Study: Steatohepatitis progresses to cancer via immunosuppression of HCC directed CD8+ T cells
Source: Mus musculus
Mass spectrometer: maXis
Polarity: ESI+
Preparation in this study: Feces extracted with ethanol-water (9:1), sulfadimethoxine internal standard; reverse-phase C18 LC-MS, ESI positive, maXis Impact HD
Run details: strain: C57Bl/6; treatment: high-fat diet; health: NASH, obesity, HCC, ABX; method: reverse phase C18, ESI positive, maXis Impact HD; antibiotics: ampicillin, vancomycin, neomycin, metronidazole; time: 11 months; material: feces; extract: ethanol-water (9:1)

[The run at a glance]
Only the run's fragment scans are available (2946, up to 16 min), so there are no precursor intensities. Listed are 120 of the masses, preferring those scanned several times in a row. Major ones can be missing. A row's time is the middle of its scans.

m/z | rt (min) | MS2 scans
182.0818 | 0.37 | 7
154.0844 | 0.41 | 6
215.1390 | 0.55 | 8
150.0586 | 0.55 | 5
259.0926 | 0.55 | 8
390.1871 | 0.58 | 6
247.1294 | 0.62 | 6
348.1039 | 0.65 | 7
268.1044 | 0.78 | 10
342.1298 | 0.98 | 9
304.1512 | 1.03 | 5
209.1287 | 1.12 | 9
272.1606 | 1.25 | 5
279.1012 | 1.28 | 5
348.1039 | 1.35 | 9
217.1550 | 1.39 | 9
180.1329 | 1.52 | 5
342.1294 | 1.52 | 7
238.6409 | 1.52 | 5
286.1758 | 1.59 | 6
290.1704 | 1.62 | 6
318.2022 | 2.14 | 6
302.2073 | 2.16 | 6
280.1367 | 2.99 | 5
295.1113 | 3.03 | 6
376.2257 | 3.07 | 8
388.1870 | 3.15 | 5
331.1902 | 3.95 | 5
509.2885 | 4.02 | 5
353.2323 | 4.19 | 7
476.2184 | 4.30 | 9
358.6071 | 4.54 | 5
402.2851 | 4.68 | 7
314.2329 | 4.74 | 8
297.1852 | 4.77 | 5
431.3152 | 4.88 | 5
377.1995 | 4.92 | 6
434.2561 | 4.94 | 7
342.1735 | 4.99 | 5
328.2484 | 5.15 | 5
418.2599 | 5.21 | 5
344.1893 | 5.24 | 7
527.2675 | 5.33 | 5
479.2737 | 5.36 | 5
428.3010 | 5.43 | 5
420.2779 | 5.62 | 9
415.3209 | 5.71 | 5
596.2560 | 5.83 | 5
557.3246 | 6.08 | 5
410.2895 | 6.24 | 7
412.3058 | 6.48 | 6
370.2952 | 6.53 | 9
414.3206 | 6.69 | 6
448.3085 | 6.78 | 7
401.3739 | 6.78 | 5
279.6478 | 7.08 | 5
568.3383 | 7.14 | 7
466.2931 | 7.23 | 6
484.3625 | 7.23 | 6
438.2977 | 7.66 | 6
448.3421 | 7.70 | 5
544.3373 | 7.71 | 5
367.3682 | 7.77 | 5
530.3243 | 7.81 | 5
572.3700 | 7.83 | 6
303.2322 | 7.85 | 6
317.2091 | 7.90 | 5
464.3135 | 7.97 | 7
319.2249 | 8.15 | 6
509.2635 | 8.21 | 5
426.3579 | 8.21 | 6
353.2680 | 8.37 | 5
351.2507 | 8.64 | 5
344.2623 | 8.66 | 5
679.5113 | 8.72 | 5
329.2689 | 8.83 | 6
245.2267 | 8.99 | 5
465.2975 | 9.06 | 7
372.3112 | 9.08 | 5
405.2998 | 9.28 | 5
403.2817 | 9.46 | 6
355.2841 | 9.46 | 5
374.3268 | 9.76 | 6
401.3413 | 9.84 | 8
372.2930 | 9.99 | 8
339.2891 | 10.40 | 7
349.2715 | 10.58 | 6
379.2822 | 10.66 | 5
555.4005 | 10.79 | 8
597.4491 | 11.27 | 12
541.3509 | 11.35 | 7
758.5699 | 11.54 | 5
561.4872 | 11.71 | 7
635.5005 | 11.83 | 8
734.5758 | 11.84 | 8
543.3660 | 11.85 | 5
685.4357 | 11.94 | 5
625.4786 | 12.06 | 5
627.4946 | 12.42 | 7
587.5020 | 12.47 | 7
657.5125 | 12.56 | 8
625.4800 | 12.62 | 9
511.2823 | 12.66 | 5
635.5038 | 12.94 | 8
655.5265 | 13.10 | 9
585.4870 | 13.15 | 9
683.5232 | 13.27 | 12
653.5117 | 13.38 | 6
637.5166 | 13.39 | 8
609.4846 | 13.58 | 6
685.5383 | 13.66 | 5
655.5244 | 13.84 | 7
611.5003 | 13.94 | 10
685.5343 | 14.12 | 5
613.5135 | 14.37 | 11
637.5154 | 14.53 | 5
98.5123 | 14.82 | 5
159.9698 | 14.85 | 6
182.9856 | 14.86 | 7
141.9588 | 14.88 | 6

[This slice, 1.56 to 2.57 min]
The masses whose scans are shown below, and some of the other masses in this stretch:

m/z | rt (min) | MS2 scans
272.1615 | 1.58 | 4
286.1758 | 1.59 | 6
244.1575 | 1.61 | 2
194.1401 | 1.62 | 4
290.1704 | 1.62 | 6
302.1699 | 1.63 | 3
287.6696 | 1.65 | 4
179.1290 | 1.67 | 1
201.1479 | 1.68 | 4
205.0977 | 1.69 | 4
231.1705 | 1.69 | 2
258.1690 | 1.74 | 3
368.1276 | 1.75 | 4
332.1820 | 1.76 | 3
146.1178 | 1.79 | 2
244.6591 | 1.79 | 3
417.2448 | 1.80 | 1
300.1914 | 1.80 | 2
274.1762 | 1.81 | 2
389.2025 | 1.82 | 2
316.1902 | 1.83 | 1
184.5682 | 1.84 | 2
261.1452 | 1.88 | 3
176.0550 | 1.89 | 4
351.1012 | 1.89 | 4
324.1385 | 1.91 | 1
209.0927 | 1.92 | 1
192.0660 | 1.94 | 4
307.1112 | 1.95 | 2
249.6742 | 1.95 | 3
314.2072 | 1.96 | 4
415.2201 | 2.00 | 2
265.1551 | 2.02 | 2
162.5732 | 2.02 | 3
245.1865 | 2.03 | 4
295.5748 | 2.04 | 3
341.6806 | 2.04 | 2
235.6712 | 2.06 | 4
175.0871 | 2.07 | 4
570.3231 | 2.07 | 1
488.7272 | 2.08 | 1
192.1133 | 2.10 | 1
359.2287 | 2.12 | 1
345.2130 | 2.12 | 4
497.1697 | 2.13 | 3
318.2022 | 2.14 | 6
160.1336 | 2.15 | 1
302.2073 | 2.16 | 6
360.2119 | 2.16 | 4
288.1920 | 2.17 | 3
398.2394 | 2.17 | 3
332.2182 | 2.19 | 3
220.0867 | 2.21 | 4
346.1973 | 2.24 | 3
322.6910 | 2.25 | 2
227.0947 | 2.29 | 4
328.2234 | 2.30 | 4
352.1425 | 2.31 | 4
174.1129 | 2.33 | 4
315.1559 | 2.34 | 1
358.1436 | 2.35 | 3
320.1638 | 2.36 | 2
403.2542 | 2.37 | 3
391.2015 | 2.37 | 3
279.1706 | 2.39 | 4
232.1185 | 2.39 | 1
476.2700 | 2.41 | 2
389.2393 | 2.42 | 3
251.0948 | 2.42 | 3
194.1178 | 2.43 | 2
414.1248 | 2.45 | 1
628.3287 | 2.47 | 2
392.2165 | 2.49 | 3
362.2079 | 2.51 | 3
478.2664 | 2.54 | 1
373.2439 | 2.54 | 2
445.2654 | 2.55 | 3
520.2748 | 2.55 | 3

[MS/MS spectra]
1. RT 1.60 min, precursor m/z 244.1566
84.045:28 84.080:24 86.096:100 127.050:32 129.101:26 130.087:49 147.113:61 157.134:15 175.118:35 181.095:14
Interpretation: By mass alone: 130.087 C6H12NO2+, 86.096 C5H12N+.

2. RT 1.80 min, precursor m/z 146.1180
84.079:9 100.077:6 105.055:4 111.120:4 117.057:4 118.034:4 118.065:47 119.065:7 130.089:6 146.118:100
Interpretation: Best ion formula, uncertain: C7H16NO2+. This scan alone may not settle the call.

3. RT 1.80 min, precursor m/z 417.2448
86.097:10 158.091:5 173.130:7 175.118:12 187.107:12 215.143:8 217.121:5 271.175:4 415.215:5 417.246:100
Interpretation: Best ion formula, uncertain: C17H33N6O6+. (p = 0.58).
Candidates for C17H32N6O6 [M+H]+, with the chance of each: CC(C)CC(NC(=O)CCC(N)C(=O)O)C(=O)NC(CCCN=C(N)N)C(=O)O (20%); glutamylleucylarginine, CC(C)CC(NC(=O)C(N)CCC(=O)O)C(=O)NC(CCCN=C(N)N)C(=O)O (10%); glutamylisoleucylarginine, CCC(C)C(NC(=O)C(N)CCC(=O)O)C(=O)NC(CCCN=C(N)N)C(=O)O (7%); leucylglutamylarginine, CC(C)CC(N)C(=O)NC(CCC(=O)O)C(=O)NC(CCCN=C(N)N)C(=O)O (5%); none of these (58%)
Peak assignments: 417.246 C17H33N6O6+ (precursor); 271.175 C12H23N4O3+; 187.107 C8H15N2O3+; 175.118 C6H15N4O2+; 86.097 C5H12N+

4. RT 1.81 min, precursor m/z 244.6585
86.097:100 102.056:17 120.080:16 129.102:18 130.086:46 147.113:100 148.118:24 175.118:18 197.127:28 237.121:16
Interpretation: Unassigned.

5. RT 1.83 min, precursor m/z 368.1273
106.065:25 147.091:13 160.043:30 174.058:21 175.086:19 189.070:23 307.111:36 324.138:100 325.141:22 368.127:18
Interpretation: Tentatively CC1(C)SC(C(NC(=O)C(N)c2ccccc2)C(=O)O)NC1C(=O)O or a related isomer (C16H21N3O5S, [M+H]+). (p = 0.51).
Peak assignments: 368.127 C16H22N3O5S+ (precursor); 324.138 C15H22N3O3S+ (CO2 lost); 307.111 C15H19N2O3S+ (CH3NO2 lost); 175.086 C10H11N2O+; 174.058 C7H12NO2S+; 160.043 C6H10NO2S+; 147.091 C9H11N2+; 106.065 C7H8N+

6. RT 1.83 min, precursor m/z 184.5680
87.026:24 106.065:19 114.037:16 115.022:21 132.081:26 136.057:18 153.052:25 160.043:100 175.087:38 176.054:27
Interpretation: No confident match or formula.

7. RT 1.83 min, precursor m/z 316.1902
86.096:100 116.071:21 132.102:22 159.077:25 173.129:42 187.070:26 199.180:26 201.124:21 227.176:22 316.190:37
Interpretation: By mass alone: 116.071 C5H10NO2+, 86.096 C5H12N+.

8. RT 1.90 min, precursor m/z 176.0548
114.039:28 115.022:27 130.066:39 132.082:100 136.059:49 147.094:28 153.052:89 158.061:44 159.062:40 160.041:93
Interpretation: No confident match or formula.

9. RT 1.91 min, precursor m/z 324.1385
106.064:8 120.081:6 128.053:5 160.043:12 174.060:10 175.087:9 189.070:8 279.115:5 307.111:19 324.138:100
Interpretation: [M+H]+ of C15H21N3O3S; best candidate, uncertain: CC1(C)SC(CNC(=O)C(N)c2ccccc2)NC1C(=O)O. (p = 0.69).
Candidates for C15H21N3O3S [M+H]+, with the chance of each: CC1(C)SC(CNC(=O)C(N)c2ccccc2)NC1C(=O)O (69%); none of these (31%)
Peak assignments: 324.138 C15H22N3O3S+ (precursor); 307.111 C15H19N2O3S+ (NH3 lost); 279.115 C14H19N2O2S+ (CH3NO lost); 189.070 C7H13N2O2S+; 175.087 C10H11N2O+; 160.043 C6H10NO2S+; 128.053 C6H10NS+; 120.081 C8H10N+; 106.064 C7H8N+

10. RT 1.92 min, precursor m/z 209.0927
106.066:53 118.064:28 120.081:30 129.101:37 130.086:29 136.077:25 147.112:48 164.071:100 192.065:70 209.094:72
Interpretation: Formula candidates: C10H13N2O3+, score 0.80. If right, neutral C10H12N2O3, [M+H]+. Under C10H13N2O3+: peaks explained: 192.065 C10H10NO3+, 164.071 C9H10NO2+, 120.081 C8H10N+, 118.064 C8H8N+, 106.066 C7H8N+. Precursor loses NH3 to 192.065, CH3NO to 164.071.

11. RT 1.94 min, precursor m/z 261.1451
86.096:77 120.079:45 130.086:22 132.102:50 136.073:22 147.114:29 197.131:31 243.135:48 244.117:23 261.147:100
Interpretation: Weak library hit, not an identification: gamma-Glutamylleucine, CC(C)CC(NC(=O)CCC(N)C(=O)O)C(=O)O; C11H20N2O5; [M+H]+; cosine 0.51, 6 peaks. Formula candidates: C11H21N2O5+, score 0.90. If right, neutral C11H20N2O5, [M+H]+. Under C11H21N2O5+: peaks explained: 244.117 C11H18NO5+, 243.135 C11H19N2O4+, 147.114 C6H15N2O2+, 132.102 C6H14NO2+, 130.086 C6H12NO2+, 86.096 C5H12N+. Precursor loses NH3 to 244.117, H2O to 243.135, C5H7NO3 to 132.102.

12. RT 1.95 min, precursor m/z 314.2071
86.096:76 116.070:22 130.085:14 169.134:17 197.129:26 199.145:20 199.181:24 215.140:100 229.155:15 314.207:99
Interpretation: Ion formula C15H28N3O4+; adduct and structure open. This scan alone may not settle the call. (p = 0.94).
Peak assignments: 314.207 C15H28N3O4+ (precursor); 229.155 C11H21N2O3+ (C4H7NO lost); 215.140 C10H19N2O3+ (C5H9NO lost); 199.181 C11H23N2O+; 199.145 C10H19N2O2+; 197.129 C10H17N2O2+; 169.134 C9H17N2O+; 116.070 C5H10NO2+; 86.096 C5H12N+

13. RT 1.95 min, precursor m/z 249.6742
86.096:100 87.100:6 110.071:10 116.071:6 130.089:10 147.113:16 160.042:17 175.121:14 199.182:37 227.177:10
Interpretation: Unknown.

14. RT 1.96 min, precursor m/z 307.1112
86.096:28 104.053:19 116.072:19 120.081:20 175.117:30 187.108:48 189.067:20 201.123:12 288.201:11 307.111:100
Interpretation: Comes out with scan 9, and together they fit one molecule, C15H21N3O3S, as [M+H]+ there and [M+H-NH3]+ here. That would make the ion C15H19N2O3S+.

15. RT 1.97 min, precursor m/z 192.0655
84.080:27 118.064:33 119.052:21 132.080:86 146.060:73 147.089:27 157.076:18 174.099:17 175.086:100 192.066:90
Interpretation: Best ion formula, uncertain: C10H10NO3+. This scan alone may not settle the call.

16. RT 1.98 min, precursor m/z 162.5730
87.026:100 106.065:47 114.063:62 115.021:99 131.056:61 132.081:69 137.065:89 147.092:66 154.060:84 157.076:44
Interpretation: Unknown.

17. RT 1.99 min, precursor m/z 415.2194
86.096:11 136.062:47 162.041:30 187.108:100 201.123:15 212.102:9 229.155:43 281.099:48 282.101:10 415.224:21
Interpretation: Likely formula C18H30N4O7 ([M+H]+, ion C18H31N4O7+). This scan alone may not settle the call. (p = 0.74).
Peak assignments: 281.099 C12H15N3O5+•; 229.155 C11H21N2O3+; 201.123 C9H17N2O3+; 187.108 C8H15N2O3+; 162.041 C8H6N2O2+•; 86.096 C5H12N+

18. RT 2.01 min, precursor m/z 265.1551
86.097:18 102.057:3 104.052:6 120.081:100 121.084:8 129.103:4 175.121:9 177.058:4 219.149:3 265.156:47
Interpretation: Likely formula C14H20N2O3 ([M+H]+, ion C14H21N2O3+). This scan alone may not settle the call. (p = 0.78).
Peak assignments: 265.156 C14H21N2O3+ (precursor); 129.103 C6H13N2O+; 120.081 C8H10N+; 86.097 C5H12N+

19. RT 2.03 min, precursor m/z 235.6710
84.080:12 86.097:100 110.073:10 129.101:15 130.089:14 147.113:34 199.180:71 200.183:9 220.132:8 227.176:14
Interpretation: Unassigned.

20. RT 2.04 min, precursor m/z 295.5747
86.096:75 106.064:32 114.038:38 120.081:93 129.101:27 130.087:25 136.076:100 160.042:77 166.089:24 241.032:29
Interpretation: By mass alone: 86.096 C5H12N+.

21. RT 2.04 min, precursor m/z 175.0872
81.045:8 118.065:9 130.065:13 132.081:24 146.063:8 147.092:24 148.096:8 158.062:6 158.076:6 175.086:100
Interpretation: Likely formula C10H10N2O ([M+H]+, ion C10H11N2O+). This scan alone may not settle the call. (p = 0.89).
Peak assignments: 175.086 C10H11N2O+ (precursor); 147.092 C9H11N2+ (CO lost); 132.081 C9H10N+ (HNCO lost); 130.065 C9H8N+ (CH3NO lost); 118.065 C8H8N+ (C2H3NO lost); 81.045 C4H5N2+ (C6H6O lost)

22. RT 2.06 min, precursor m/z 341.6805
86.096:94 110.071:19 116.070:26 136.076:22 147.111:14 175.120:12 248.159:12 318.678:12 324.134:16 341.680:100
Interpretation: By mass alone: 136.076 C8H10NO+, 116.070 C5H10NO2+, 110.071 C5H8N3+, 86.096 C5H12N+.

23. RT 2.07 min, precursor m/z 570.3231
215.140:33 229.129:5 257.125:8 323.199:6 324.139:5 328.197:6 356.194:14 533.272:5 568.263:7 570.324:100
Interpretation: Best ion formula, uncertain: C25H44N7O8+. (p = 0.71).
Peak assignments: 570.324 C25H44N7O8+ (precursor); 356.194 C15H26N5O5+; 257.125 C10H17N4O4+; 229.129 C9H17N4O3+; 215.140 C10H19N2O3+

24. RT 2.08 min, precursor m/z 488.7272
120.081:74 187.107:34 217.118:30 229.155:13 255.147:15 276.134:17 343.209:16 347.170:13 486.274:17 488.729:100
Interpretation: By mass alone: 120.081 C8H10N+.

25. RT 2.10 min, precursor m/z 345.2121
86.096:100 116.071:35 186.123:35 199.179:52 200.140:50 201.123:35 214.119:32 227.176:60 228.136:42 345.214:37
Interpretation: Likely formula C15H28N4O5 ([M+H]+, ion C15H29N4O5+). (p = 0.74).
Peak assignments: 345.214 C15H29N4O5+ (precursor); 227.176 C12H23N2O2+; 214.119 C9H16N3O3+; 201.123 C9H17N2O3+; 200.140 C9H18N3O2+; 199.179 C11H23N2O+; 186.123 C8H16N3O2+; 116.071 C5H10NO2+; 86.096 C5H12N+

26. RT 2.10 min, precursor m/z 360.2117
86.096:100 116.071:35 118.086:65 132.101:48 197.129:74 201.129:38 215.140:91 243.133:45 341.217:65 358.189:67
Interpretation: By mass alone: 118.086 C5H12NO2+, 116.071 C5H10NO2+, 86.096 C5H12N+.

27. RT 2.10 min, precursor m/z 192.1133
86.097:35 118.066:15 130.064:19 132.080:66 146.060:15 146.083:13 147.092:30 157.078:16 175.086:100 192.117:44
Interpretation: Comes out with scan 21, and the two masses fit one molecule, C10H10N2O, as [M+H]+ there and [M+NH4]+ here. So this ion is probably C10H14N3O+.

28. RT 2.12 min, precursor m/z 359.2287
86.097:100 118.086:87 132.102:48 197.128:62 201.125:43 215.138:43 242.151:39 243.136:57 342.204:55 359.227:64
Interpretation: Best ion formula, uncertain: C16H31N4O5+. (p = 0.78).
Candidates for C16H30N4O5 [M+H]+, with the chance of each: Leu-Asn-Ile, CCC(C)C(NC(=O)C(CC(N)=O)NC(=O)C(N)CC(C)C)C(=O)O (10%); Leu-Gln-Val, CC(C)CC(N)C(=O)NC(CCC(N)=O)C(=O)NC(C(=O)O)C(C)C (8%); Gln-Ile-Val, CCC(C)C(NC(=O)C(N)CCC(N)=O)C(=O)NC(C(=O)O)C(C)C (7%); Val-Gln-Ile, CCC(C)C(NC(=O)C(CCC(N)=O)NC(=O)C(N)C(C)C)C(=O)O (6%); Gln-Leu-Val, CC(C)CC(NC(=O)C(N)CCC(N)=O)C(=O)NC(C(=O)O)C(C)C (4%); none of these (65%)
Peak assignments: 359.227 C16H31N4O5+ (precursor); 342.204 C16H28N3O5+ (NH3 lost); 243.136 C14H17N3O+•; 197.128 C10H17N2O2+; 132.102 C6H14NO2+; 118.086 C5H12NO2+; 86.097 C5H12N+

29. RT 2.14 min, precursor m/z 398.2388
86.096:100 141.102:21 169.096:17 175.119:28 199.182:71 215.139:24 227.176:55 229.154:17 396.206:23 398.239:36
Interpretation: By mass alone: 86.096 C5H12N+.

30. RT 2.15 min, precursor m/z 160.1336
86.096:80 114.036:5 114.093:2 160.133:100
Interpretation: Ion formula C8H18NO2+; adduct and structure open. This scan alone may not settle the call. (p = 0.93).
Peak assignments: 160.133 C8H18NO2+ (precursor); 86.096 C5H12N+ (C3H6O2 lost)

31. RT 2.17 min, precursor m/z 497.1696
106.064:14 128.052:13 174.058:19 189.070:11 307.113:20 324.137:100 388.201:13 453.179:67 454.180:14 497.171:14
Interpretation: Likely formula C21H28N4O8S ([M+H]+, ion C21H29N4O8S+). (p = 0.82).
Candidates for C21H28N4O8S [M+H]+, with the chance of each: CC1(C)SC(C(NC(=O)C(NC(=O)CCC(N)C(=O)O)c2ccccc2)C(=O)O)NC1C(=O)O (in silico) (15%); none of these (85%)
Peak assignments: 497.171 C21H29N4O8S+ (precursor); 453.179 C20H29N4O6S+ (CO2 lost); 324.137 C15H22N3O3S+; 189.070 C15H9+; 174.058 C7H12NO2S+; 128.052 C6H10NS+; 106.064 C7H8N+

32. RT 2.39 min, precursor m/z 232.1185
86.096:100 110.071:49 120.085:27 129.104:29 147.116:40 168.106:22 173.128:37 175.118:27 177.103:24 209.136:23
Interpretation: By mass alone: 86.096 C5H12N+.

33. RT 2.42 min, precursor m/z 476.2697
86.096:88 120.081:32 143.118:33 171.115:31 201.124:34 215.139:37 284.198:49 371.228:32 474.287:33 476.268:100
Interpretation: By mass alone: 143.118 C7H15N2O+, 120.081 C8H10N+, 86.096 C5H12N+.

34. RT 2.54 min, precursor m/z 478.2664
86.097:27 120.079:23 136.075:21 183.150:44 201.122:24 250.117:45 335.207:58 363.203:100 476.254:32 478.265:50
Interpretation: Likely formula C23H35N5O6 ([M+H]+, ion C23H36N5O6+). (p = 0.75).
Peak assignments: 478.265 C23H36N5O6+ (precursor); 363.203 C18H27N4O4+; 335.207 C17H27N4O3+; 250.117 C12H16N3O3+; 183.150 C10H19N2O+; 136.075 C6H8N4+•

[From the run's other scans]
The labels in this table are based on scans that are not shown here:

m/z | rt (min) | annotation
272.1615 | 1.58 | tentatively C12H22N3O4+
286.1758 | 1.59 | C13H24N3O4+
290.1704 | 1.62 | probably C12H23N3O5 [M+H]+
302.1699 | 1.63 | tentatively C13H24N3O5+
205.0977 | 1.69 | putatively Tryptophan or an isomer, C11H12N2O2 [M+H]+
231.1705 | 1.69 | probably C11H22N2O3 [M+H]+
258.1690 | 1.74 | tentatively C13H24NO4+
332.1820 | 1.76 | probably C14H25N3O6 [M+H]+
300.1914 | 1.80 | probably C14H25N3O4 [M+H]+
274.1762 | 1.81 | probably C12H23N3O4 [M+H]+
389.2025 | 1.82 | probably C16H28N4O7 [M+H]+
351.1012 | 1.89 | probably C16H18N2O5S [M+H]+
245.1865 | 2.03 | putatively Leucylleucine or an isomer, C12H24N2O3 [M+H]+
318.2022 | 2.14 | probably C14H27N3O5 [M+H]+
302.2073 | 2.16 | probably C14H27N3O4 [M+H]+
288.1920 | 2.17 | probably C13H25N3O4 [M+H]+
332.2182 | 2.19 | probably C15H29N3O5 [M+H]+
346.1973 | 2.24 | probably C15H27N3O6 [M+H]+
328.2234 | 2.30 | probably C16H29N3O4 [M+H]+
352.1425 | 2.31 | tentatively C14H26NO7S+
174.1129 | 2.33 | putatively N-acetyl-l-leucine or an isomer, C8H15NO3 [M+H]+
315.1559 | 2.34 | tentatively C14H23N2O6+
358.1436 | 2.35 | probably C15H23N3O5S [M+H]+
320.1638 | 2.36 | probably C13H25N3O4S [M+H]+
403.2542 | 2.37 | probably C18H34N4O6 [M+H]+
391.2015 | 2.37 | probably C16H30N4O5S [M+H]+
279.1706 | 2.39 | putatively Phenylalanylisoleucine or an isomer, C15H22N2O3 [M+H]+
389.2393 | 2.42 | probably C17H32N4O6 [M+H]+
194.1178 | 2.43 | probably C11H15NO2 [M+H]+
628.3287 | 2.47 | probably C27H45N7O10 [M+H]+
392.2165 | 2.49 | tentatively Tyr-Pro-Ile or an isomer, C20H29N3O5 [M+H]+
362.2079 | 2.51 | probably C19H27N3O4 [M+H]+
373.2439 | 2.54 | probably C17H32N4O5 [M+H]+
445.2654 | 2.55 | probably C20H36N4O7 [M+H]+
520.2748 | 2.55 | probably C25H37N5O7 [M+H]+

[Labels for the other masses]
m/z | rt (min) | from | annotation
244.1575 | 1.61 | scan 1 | not assigned
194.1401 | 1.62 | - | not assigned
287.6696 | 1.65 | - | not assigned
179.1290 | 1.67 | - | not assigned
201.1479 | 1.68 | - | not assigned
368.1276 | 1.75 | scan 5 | tentatively CC1(C)SC(C(NC(=O)C(N)c2ccccc2)C(=O)O)NC1C(=O)O or an isomer, C16H21N3O5S [M+H]+
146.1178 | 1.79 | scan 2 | tentatively C7H16NO2+
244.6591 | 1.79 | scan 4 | not assigned
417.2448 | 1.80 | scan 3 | tentatively C17H33N6O6+
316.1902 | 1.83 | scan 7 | not assigned
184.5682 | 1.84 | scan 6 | not assigned
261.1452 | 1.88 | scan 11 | not assigned
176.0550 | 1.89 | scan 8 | not assigned
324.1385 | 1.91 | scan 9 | tentatively CC1(C)SC(CNC(=O)C(N)c2ccccc2)NC1C(=O)O, C15H21N3O3S [M+H]+
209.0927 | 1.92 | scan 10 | not assigned
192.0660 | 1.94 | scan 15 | tentatively C10H10NO3+
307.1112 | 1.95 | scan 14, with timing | probably [M+H-NH3]+ of the molecule that gives 324.1385 (tentatively CC1(C)SC(CNC(=O)C(N)c2ccccc2)NC1C(=O)O)
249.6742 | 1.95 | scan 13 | not assigned
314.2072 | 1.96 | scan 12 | probably C15H28N3O4+
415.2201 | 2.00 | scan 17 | probably C18H30N4O7 [M+H]+
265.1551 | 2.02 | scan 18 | probably C14H20N2O3 [M+H]+
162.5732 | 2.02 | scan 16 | not assigned
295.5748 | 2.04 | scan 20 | not assigned
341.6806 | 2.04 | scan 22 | not assigned
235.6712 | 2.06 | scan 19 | not assigned
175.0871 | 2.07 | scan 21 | probably C10H10N2O [M+H]+
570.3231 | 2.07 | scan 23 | tentatively C25H44N7O8+
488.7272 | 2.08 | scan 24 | not assigned
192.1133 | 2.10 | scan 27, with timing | probably [M+NH4]+ of the molecule that gives 175.0871 (C10H10N2O)
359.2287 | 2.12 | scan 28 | tentatively C16H31N4O5+
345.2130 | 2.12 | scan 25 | probably C15H28N4O5 [M+H]+
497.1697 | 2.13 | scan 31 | probably C21H28N4O8S [M+H]+
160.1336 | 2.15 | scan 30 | probably C8H18NO2+
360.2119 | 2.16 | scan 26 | not assigned
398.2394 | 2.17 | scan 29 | not assigned
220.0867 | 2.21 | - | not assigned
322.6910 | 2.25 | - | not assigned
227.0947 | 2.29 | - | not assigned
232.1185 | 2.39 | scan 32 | not assigned
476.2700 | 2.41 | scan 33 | not assigned
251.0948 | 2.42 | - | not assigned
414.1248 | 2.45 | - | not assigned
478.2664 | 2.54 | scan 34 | probably C23H35N5O6 [M+H]+

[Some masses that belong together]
- At 1.91 min, 2 masses probably come from one molecule, tentatively CC1(C)SC(CNC(=O)C(N)c2ccccc2)NC1C(=O)O (C15H21N3O3S): 324.1385 [M+H]+ and 307.1112 [M+H-NH3]+.
- At 2.07 min, 2 masses probably come from one molecule, C10H10N2O: 175.0871 [M+H]+ and 192.1133 [M+NH4]+.